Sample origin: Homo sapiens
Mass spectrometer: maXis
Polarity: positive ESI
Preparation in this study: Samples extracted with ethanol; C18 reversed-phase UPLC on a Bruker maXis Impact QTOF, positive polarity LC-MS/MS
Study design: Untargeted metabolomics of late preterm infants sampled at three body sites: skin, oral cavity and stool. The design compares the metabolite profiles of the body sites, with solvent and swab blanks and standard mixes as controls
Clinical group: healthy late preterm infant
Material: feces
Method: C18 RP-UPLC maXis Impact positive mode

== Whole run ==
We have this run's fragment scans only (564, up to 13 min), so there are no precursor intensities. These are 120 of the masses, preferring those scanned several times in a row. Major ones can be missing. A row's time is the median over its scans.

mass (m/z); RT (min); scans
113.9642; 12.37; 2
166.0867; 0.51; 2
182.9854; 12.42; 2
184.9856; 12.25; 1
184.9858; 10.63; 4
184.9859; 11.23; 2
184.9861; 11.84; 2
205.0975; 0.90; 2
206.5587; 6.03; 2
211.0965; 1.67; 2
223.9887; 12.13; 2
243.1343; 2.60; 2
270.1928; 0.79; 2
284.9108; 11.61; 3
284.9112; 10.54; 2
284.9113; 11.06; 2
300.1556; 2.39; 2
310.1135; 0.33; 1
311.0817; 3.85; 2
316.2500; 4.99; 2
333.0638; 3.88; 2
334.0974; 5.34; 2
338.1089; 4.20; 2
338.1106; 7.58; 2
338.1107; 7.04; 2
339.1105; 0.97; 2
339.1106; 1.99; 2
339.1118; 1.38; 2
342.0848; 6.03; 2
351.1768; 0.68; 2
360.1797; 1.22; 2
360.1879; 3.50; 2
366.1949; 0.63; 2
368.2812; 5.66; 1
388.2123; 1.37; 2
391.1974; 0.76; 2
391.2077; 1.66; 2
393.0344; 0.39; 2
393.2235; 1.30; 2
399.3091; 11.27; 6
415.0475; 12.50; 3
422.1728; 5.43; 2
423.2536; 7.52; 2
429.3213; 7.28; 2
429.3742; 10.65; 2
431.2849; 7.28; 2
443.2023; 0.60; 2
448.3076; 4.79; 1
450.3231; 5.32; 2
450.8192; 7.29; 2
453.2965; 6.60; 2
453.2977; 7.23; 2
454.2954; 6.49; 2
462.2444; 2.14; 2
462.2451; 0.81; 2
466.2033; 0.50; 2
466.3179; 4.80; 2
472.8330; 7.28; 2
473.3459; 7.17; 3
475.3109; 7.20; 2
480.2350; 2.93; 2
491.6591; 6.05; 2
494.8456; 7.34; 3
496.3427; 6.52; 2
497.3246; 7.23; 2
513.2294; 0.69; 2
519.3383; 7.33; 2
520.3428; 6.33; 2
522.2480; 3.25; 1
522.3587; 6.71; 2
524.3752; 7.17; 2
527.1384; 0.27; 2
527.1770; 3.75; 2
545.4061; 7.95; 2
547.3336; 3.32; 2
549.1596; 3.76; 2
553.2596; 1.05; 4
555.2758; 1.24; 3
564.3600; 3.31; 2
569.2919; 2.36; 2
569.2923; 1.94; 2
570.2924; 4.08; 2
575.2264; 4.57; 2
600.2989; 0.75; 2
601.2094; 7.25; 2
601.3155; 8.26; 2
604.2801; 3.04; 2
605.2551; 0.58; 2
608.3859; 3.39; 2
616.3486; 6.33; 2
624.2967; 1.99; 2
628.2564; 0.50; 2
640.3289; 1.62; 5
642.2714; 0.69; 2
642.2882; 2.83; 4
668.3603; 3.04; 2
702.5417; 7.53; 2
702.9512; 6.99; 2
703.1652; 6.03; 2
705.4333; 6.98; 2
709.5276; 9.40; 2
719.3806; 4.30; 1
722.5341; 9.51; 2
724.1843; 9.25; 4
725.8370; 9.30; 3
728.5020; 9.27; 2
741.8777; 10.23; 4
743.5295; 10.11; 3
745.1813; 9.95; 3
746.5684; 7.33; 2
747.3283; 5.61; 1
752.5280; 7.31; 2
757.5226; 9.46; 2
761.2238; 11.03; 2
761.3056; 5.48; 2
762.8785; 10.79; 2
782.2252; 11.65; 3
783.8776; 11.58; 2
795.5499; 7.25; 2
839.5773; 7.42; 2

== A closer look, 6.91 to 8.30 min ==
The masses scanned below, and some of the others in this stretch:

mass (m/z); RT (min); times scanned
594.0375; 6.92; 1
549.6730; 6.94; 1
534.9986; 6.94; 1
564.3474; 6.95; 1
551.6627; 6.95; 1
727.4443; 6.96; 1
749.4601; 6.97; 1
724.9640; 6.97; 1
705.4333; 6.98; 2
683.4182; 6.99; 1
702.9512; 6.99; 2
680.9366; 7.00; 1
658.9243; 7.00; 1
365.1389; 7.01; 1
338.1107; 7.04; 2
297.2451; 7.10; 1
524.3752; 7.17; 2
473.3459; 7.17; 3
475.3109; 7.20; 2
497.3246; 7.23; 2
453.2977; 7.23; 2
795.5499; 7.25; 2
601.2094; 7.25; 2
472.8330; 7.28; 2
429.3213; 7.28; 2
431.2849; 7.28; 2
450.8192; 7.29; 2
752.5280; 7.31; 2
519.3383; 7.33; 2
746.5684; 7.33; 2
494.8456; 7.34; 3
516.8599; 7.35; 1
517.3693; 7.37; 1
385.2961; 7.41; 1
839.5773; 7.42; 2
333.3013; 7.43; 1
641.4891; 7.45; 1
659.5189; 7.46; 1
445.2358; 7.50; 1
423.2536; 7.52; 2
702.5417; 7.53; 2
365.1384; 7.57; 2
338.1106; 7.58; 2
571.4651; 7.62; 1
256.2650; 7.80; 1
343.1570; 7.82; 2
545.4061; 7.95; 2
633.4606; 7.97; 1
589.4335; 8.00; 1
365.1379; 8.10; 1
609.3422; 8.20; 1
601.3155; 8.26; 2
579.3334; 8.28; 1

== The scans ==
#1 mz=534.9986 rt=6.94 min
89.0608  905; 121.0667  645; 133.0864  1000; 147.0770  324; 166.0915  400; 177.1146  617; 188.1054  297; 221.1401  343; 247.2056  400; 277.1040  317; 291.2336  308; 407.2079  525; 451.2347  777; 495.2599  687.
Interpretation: Small ions: 89.0608 C4H9O2+. Often a marker: 89.0608 (polyethylene glycol unit); isomers are possible.

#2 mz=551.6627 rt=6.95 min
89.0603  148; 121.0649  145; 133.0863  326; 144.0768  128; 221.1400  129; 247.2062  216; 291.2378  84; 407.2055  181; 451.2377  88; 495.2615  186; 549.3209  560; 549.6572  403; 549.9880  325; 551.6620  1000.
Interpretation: Small ions: 144.0768 C5H10N3O2+, 89.0603 C4H9O2+. Often a marker: 89.0603 (polyethylene glycol unit); isomers are possible.

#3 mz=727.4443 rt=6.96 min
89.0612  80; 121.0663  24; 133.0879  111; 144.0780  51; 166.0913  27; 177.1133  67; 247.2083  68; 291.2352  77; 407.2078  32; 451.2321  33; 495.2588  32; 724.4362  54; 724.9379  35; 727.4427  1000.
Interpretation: Small ions: 121.0663 C8H9O+, 89.0612 C4H9O2+. Often a marker: 89.0612 (polyethylene glycol unit); isomers are possible.

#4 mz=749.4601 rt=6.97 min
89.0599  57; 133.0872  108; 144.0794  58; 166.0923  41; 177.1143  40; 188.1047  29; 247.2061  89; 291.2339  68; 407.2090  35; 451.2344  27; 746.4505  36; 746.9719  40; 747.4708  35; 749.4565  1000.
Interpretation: Small ions: 133.0872 C6H13O3+, 89.0599 C4H9O2+. Often a marker: 133.0872 (polyethylene glycol unit), 89.0599 (polyethylene glycol unit); isomers are possible.

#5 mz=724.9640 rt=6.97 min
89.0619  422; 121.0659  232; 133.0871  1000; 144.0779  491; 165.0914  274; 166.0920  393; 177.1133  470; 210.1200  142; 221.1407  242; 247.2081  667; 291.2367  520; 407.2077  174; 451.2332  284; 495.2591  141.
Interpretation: Small ions: 133.0871 C6H13O3+, 121.0659 C8H9O+. Often a marker: 133.0871 (polyethylene glycol unit); isomers are possible.

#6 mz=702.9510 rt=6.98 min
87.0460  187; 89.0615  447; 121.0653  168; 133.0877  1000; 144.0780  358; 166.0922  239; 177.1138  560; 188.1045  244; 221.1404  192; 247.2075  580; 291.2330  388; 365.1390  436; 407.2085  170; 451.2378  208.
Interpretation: Not annotated.

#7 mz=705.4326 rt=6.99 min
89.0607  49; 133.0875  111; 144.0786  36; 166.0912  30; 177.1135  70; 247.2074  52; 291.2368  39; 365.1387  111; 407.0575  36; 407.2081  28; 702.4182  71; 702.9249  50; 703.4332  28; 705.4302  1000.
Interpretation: Small ions: 89.0607 C4H9O2+. Often a marker: 89.0607 (polyethylene glycol unit); isomers are possible.

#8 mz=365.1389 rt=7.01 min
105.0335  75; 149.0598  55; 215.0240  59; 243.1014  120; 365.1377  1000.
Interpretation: Likely formula C20H22O5 ([M+Na]+, ion C20H22NaO5+). Estimated probability 0.76. Class: Benzene and substituted derivatives. This scan alone may not settle the call.
Ranked candidates for C20H22O5 [M+Na]+: 20% Di(propylene glycol) dibenzoate, CC(COCC(C)OC(=O)c1ccccc1)OC(=O)c1ccccc1 | 11% 2-(2-benzoyloxypropoxy)propyl benzoate, CC(COC(=O)c1ccccc1)OCC(C)OC(=O)c1ccccc1 | 8% 3-(3-benzoyloxypropoxy)propyl benzoate, O=C(OCCCOCCCOC(=O)c1ccccc1)c1ccccc1 | 61% other
Fragment ions: 105.0335 = C7H5O+ | 149.0598 = C9H9O2+ | 365.1377 = C20H22NaO5+ precursor

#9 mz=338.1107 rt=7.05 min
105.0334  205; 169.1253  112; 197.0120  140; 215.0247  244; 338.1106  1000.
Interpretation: Ion formula probably C18H18NaO5+. What was isolated is the M+1 isotope of that ion.

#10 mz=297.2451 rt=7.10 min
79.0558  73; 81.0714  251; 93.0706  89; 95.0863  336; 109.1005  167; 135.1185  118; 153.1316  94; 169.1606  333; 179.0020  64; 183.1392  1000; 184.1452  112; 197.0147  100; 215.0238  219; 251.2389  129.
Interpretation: Ion formula probably C18H33O3+. Estimated probability 0.90.
Fragment ions: 81.0714 = C6H9+ | 93.0706 = C7H9+ | 95.0863 = C7H11+ | 109.1005 = C8H13+ | 135.1185 = C10H15+ | 169.1606 = C11H21O+ | 183.1392 = C11H19O2+ | 251.2389 = C17H31O+

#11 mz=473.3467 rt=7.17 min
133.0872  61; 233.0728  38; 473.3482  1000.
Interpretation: Ion formula probably C26H49O7+. This scan alone may not settle the call. Estimated probability 0.61.
Ranked candidates for C26H48O7 [M+H]+: 23% 2,2-dicyclohexyl-1,4,7,10,13,16,19-heptaoxacyclohenicosane, C1CCC(C2(C3CCCCC3)COCCOCCOCCOCCOCCOCCO2)CC1 | 77% other

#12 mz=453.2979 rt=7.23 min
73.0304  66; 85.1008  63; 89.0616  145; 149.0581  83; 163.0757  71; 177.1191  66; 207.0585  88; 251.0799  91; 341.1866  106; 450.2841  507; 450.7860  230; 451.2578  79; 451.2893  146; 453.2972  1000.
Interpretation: Ion formula probably C27H42NaO4+. This ion alone may not settle the call.

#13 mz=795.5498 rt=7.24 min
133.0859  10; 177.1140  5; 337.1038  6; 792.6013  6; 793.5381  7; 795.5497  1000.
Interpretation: Ion formula probably C39H80NaO14+. This ion alone may not settle the call.

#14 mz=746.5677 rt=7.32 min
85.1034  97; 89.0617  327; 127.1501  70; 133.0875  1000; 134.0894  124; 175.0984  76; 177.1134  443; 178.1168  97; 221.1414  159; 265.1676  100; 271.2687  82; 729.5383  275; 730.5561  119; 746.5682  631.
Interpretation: Tentatively CCCCCCCCCCCCCOCCOCCOCCOCCOCCOCCOCCOCCOCCOCCOCCOCCO or a related isomer (C37H76O13, [M+NH4]+). Estimated probability 0.51. Class: Organooxygen compounds. This scan alone may not settle the call.
Ranked candidates for C37H76O13 [M+NH4]+: 36% CCCCCCCCCCCCCOCCOCCOCCOCCOCCOCCOCCOCCOCCOCCOCCOCCO | 64% other
Fragment ions: 133.0875 = C6H13O3+ | 175.0984 = C8H15O4+ | 177.1134 = C8H17O4+ | 221.1414 = C13H19NO2+• | 265.1676 = C12H25O6+ | 729.5383 = C37H77O13+ | 746.5682 = C37H80NO13+ precursor

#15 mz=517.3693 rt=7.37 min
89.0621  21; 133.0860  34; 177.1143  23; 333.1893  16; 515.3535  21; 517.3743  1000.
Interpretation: Ion formula probably C26H54NaO8+. This ion alone may not settle the call.

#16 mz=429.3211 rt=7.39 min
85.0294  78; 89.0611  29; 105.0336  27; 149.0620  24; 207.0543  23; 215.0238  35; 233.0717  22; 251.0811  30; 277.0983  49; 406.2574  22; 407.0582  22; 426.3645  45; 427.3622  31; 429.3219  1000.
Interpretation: Small ions: 89.0611 C4H9O2+, 85.0294 C4H5O2+. Often a marker: 89.0611 (polyethylene glycol unit); isomers are possible.

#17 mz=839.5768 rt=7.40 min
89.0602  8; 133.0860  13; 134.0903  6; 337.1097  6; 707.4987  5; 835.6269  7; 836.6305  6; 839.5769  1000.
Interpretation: Ion formula probably C41H84NaO15+. This scan alone may not settle the call. Estimated probability 0.70.
Ranked candidates for C41H84O15 [M+Na]+: 29% CCCCCCCCCCCCCOCCOCCOCCOCCOCCOCCOCCOCCOCCOCCOCCOCCOCCOCCO | 3% CC(C)CCCCCCCCCCOCCOCCOCCOCCOCCOCCOCCOCCOCCOCCOCCOCCOCCOCCO | 68% other
Fragment ions: 89.0602 = C4H9O2+ | 133.0860 = C6H13O3+ | 707.4987 = C35H72NaO12+ | 839.5769 = C41H84NaO15+ precursor

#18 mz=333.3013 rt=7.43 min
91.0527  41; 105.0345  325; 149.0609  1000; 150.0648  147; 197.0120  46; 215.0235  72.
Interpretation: Ion formula probably C19H41O4+. This scan alone may not settle the call.

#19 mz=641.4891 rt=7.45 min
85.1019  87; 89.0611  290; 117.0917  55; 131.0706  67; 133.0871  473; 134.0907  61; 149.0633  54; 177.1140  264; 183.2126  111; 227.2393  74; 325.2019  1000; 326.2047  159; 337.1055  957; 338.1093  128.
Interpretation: Likely formula C33H68O11 ([M+H]+, ion C33H69O11+). Estimated probability 0.80. Class: Organooxygen compounds. This scan alone may not settle the call.
Ranked candidates for C33H68O11 [M+H]+: 24% C13-Alcohol-10-ethoxylate, CCCCCCCCCCCCCOCCOCCOCCOCCOCCOCCOCCOCCOCCOCCO | 76% other
Fragment ions: 85.1019 = C6H13+ | 89.0611 = C4H9O2+ | 117.0917 = C6H13O2+ | 131.0706 = C6H11O3+ | 133.0871 = C6H13O3+ | 177.1140 = C8H17O4+ | 183.2126 = C13H27+ | 227.2393 = C15H31O+ | 325.2019 = C18H29O5+

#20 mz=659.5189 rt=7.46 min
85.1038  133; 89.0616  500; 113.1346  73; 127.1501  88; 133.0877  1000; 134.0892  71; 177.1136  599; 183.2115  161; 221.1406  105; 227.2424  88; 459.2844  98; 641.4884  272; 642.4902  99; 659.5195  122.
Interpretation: Ion formula probably C39H72NaO6+. The call may need more than this one scan. Estimated probability 0.52.
Fragment ions: 183.2115 = C13H27+ | 659.5195 = C39H72NaO6+ precursor

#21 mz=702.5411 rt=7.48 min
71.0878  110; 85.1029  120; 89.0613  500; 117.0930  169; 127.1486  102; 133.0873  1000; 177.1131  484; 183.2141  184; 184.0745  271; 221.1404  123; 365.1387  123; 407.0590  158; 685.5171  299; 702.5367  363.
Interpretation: Ion formula probably C35H76NO12+. This scan alone may not settle the call. Estimated probability 0.69.
Ranked candidates for C35H72O12 [M+NH4]+: 22% CCCCCCCCCCCCCOCCOCCOCCOCCOCCOCCOCCOCCOCCOCCOCCO | 4% CC(C)CCCCCCCCCCOCCOCCOCCOCCOCCOCCOCCOCCOCCOCCOCCO | 74% other
Fragment ions: 89.0613 = C4H9O2+ | 127.1486 = C9H19+ | 133.0873 = C6H13O3+ | 177.1131 = C8H17O4+ | 221.1404 = C10H21O5+ | 685.5171 = C35H73O12+ | 702.5367 = C35H76NO12+ precursor

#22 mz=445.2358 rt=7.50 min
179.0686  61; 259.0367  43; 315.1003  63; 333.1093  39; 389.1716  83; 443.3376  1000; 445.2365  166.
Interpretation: Ion formula probably C20H39NaO7P+. Some main peaks are unassigned, so the spectrum may be mixed.

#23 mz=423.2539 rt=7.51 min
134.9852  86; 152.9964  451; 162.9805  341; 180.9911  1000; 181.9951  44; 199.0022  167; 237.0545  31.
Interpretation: [M+H]+ of C20H39O7P; best candidate, uncertain: dibutyl 2-dibutoxyphosphorylbutanedioate, CCCCOC(=O)CC(C(=O)OCCCC)P(=O)(OCCCC)OCCCC. This scan alone may not settle the call. Estimated probability 0.57.
Ranked candidates for C20H39O7P [M+H]+: 57% dibutyl 2-dibutoxyphosphorylbutanedioate, CCCCOC(=O)CC(C(=O)OCCCC)P(=O)(OCCCC)OCCCC | 43% other
Fragment ions: 134.9852 = C3H4O4P+ | 152.9964 = C3H6O5P+ | 162.9805 = C4H4O5P+ | 180.9911 = C4H6O6P+

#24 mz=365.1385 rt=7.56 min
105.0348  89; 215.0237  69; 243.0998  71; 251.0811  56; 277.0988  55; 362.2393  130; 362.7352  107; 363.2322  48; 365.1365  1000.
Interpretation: Ion formula probably C20H22NaO5+. This scan alone may not settle the call.

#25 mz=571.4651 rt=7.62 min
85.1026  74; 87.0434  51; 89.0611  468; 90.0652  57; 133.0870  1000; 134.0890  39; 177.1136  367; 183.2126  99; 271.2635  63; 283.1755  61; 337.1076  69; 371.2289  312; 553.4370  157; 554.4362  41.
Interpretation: Small ions: 89.0611 C4H9O2+, 87.0434 C4H7O2+, 85.1026 C6H13+. Often a marker: 89.0611 (polyethylene glycol unit); isomers are possible.

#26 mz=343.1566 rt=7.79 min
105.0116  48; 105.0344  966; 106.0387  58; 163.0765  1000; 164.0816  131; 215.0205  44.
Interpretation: [M+H]+ of C20H22O5; best candidate, uncertain: Di(propylene glycol) dibenzoate, CC(COCC(C)OC(=O)c1ccccc1)OC(=O)c1ccccc1. Estimated probability 0.61. Class: Benzene and substituted derivatives.
Ranked candidates for C20H22O5 [M+H]+: 61% Di(propylene glycol) dibenzoate, CC(COCC(C)OC(=O)c1ccccc1)OC(=O)c1ccccc1 | 11% 2-(2-benzoyloxypropoxy)propyl benzoate, CC(COC(=O)c1ccccc1)OCC(C)OC(=O)c1ccccc1 | 10% 3-(3-benzoyloxypropoxy)propyl benzoate, O=C(OCCCOCCCOC(=O)c1ccccc1)c1ccccc1 | 9% 2-(1-benzoyloxypropan-2-yloxy)propyl benzoate, CC(COC(=O)c1ccccc1)OC(C)COC(=O)c1ccccc1 | 9% other
Fragment ions: 105.0344 = C7H5O+ | 163.0765 = C10H11O2+

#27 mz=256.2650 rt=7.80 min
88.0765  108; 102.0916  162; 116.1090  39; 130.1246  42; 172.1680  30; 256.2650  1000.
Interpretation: Tentatively Palmitamide, CCCCCCCCCCCCCCCC(N)=O or a related isomer (C16H33NO, [M+H]+). Estimated probability 0.67. Class: Fatty Acyls.
Ranked candidates for C16H33NO [M+H]+: 49% Palmitamide, CCCCCCCCCCCCCCCC(N)=O | 5% N-methylpentadecanamide, CCCCCCCCCCCCCCC(=O)NC | 46% other
Fragment ions: 88.0765 = C4H10NO+ | 102.0916 = C5H12NO+ | 256.2650 = C16H34NO+ precursor

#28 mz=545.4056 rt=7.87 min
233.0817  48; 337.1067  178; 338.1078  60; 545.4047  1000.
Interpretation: Ion formula probably C28H58NaO8+. This ion alone may not settle the call.

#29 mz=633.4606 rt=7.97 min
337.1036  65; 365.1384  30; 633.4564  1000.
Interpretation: Ion formula probably C32H66NaO10+. This ion alone may not settle the call.

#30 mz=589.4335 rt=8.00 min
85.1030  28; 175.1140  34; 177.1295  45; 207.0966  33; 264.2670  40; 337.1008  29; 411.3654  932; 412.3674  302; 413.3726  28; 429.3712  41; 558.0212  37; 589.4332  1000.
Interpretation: Ion formula probably C30H62NaO9+. This ion alone may not settle the call.

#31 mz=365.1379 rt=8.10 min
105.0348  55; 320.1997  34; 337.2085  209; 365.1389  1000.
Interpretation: Composition C20H22NaO5+; not identified further. This scan alone may not settle the call.

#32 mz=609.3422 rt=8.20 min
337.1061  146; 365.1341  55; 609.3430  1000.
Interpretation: Ion formula probably C34H50NaO8+. Estimated probability 0.77.
Fragment ions: 337.1061 = C18H18NaO5+ | 609.3430 = C34H50NaO8+ precursor

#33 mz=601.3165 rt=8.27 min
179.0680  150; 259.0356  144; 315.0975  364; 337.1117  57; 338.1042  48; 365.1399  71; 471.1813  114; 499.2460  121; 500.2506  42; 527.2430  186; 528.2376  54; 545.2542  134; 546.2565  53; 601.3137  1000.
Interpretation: Likely formula C28H51O10P ([M+Na]+, ion C28H51NaO10P+). Estimated probability 0.81.
Fragment ions: 179.0680 = C8H12NaO3+ | 259.0356 = C8H13NaO6P+ | 315.0975 = C12H21NaO6P+ | 365.1399 = C15H26O8P+ | 527.2430 = C24H41NaO9P+ | 545.2542 = C24H43NaO10P+ | 601.3137 = C28H51NaO10P+ precursor

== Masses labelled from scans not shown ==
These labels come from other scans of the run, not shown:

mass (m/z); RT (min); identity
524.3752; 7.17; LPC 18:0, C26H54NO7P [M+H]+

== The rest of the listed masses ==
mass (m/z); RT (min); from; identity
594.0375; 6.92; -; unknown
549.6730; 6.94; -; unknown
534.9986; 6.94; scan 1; unknown
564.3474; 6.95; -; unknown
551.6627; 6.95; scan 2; unknown
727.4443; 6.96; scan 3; unknown
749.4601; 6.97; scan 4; unknown
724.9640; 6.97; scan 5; unknown
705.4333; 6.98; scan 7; unknown
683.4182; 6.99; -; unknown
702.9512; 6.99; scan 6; unknown
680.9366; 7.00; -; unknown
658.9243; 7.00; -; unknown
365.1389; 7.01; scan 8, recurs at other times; probably C20H22O5 [M+Na]+ (perhaps background, or a peak's tail)
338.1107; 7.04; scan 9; perhaps an isotope peak of C18H18NaO5+
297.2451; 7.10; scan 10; tentatively C18H33O3+
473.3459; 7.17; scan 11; tentatively C26H49O7+
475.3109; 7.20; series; probably an ethoxylated polymer, one of a series with steps of C2H4O
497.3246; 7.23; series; probably an ethoxylated polymer, one of a series with steps of C2H4O
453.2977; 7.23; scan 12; tentatively C27H42NaO4+, in a PEG-type series, so probably a contaminant
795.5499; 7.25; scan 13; tentatively C39H80NaO14+
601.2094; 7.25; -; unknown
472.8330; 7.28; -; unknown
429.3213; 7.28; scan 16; unknown
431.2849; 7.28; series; probably an ethoxylated polymer, one of a series with steps of C2H4O
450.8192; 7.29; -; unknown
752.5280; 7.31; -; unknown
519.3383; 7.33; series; probably an ethoxylated polymer, one of a series with steps of C2H4O
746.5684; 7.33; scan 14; tentatively CCCCCCCCCCCCCOCCOCCOCCOCCOCCOCCOCCOCCOCCOCCOCCOCCO or an isomer, C37H76O13 [M+NH4]+, usually a lab contaminant
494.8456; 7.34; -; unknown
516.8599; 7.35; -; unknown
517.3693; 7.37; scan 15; tentatively C26H54NaO8+
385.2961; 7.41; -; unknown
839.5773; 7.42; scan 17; tentatively C41H84NaO15+
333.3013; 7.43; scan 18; tentatively C19H41O4+
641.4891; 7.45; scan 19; probably C33H68O11 [M+H]+
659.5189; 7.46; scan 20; tentatively C39H72NaO6+
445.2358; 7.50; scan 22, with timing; probably [M+Na]+ of the molecule that gives 423.2536 (tentatively dibutyl 2-dibutoxyphosphorylbutanedioate), usually a lab contaminant
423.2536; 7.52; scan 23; tentatively dibutyl 2-dibutoxyphosphorylbutanedioate, C20H39O7P [M+H]+, usually a lab contaminant
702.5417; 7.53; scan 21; tentatively C35H76NO12+
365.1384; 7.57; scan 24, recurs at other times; tentatively C20H22NaO5+ (perhaps background, or a peak's tail)
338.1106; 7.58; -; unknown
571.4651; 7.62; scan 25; unknown
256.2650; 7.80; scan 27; tentatively Palmitamide or an isomer, C16H33NO [M+H]+, usually a lab contaminant
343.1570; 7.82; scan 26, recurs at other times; tentatively Di(propylene glycol) dibenzoate, C20H22O5 [M+H]+, usually a lab contaminant (perhaps background, or a peak's tail)
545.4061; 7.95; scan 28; tentatively C28H58NaO8+
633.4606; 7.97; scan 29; tentatively C32H66NaO10+
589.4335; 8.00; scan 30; tentatively C30H62NaO9+
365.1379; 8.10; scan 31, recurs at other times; probably C20H22NaO5+ (perhaps background, or a peak's tail)
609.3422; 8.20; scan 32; tentatively C34H50NaO8+
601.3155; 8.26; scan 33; probably C28H51O10P [M+Na]+
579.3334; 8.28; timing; probably [M+H]+ of the molecule that gives 601.3155 (C28H51O10P)

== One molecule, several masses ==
- At 7.52 min, 2 masses probably come from one molecule, tentatively dibutyl 2-dibutoxyphosphorylbutanedioate (C20H39O7P), usually a lab contaminant: 423.2536 [M+H]+ and 445.2358 [M+Na]+.
- At 8.26 min, 2 masses probably come from one molecule, C28H51O10P: 601.3155 [M+Na]+ and 579.3334 [M+H]+.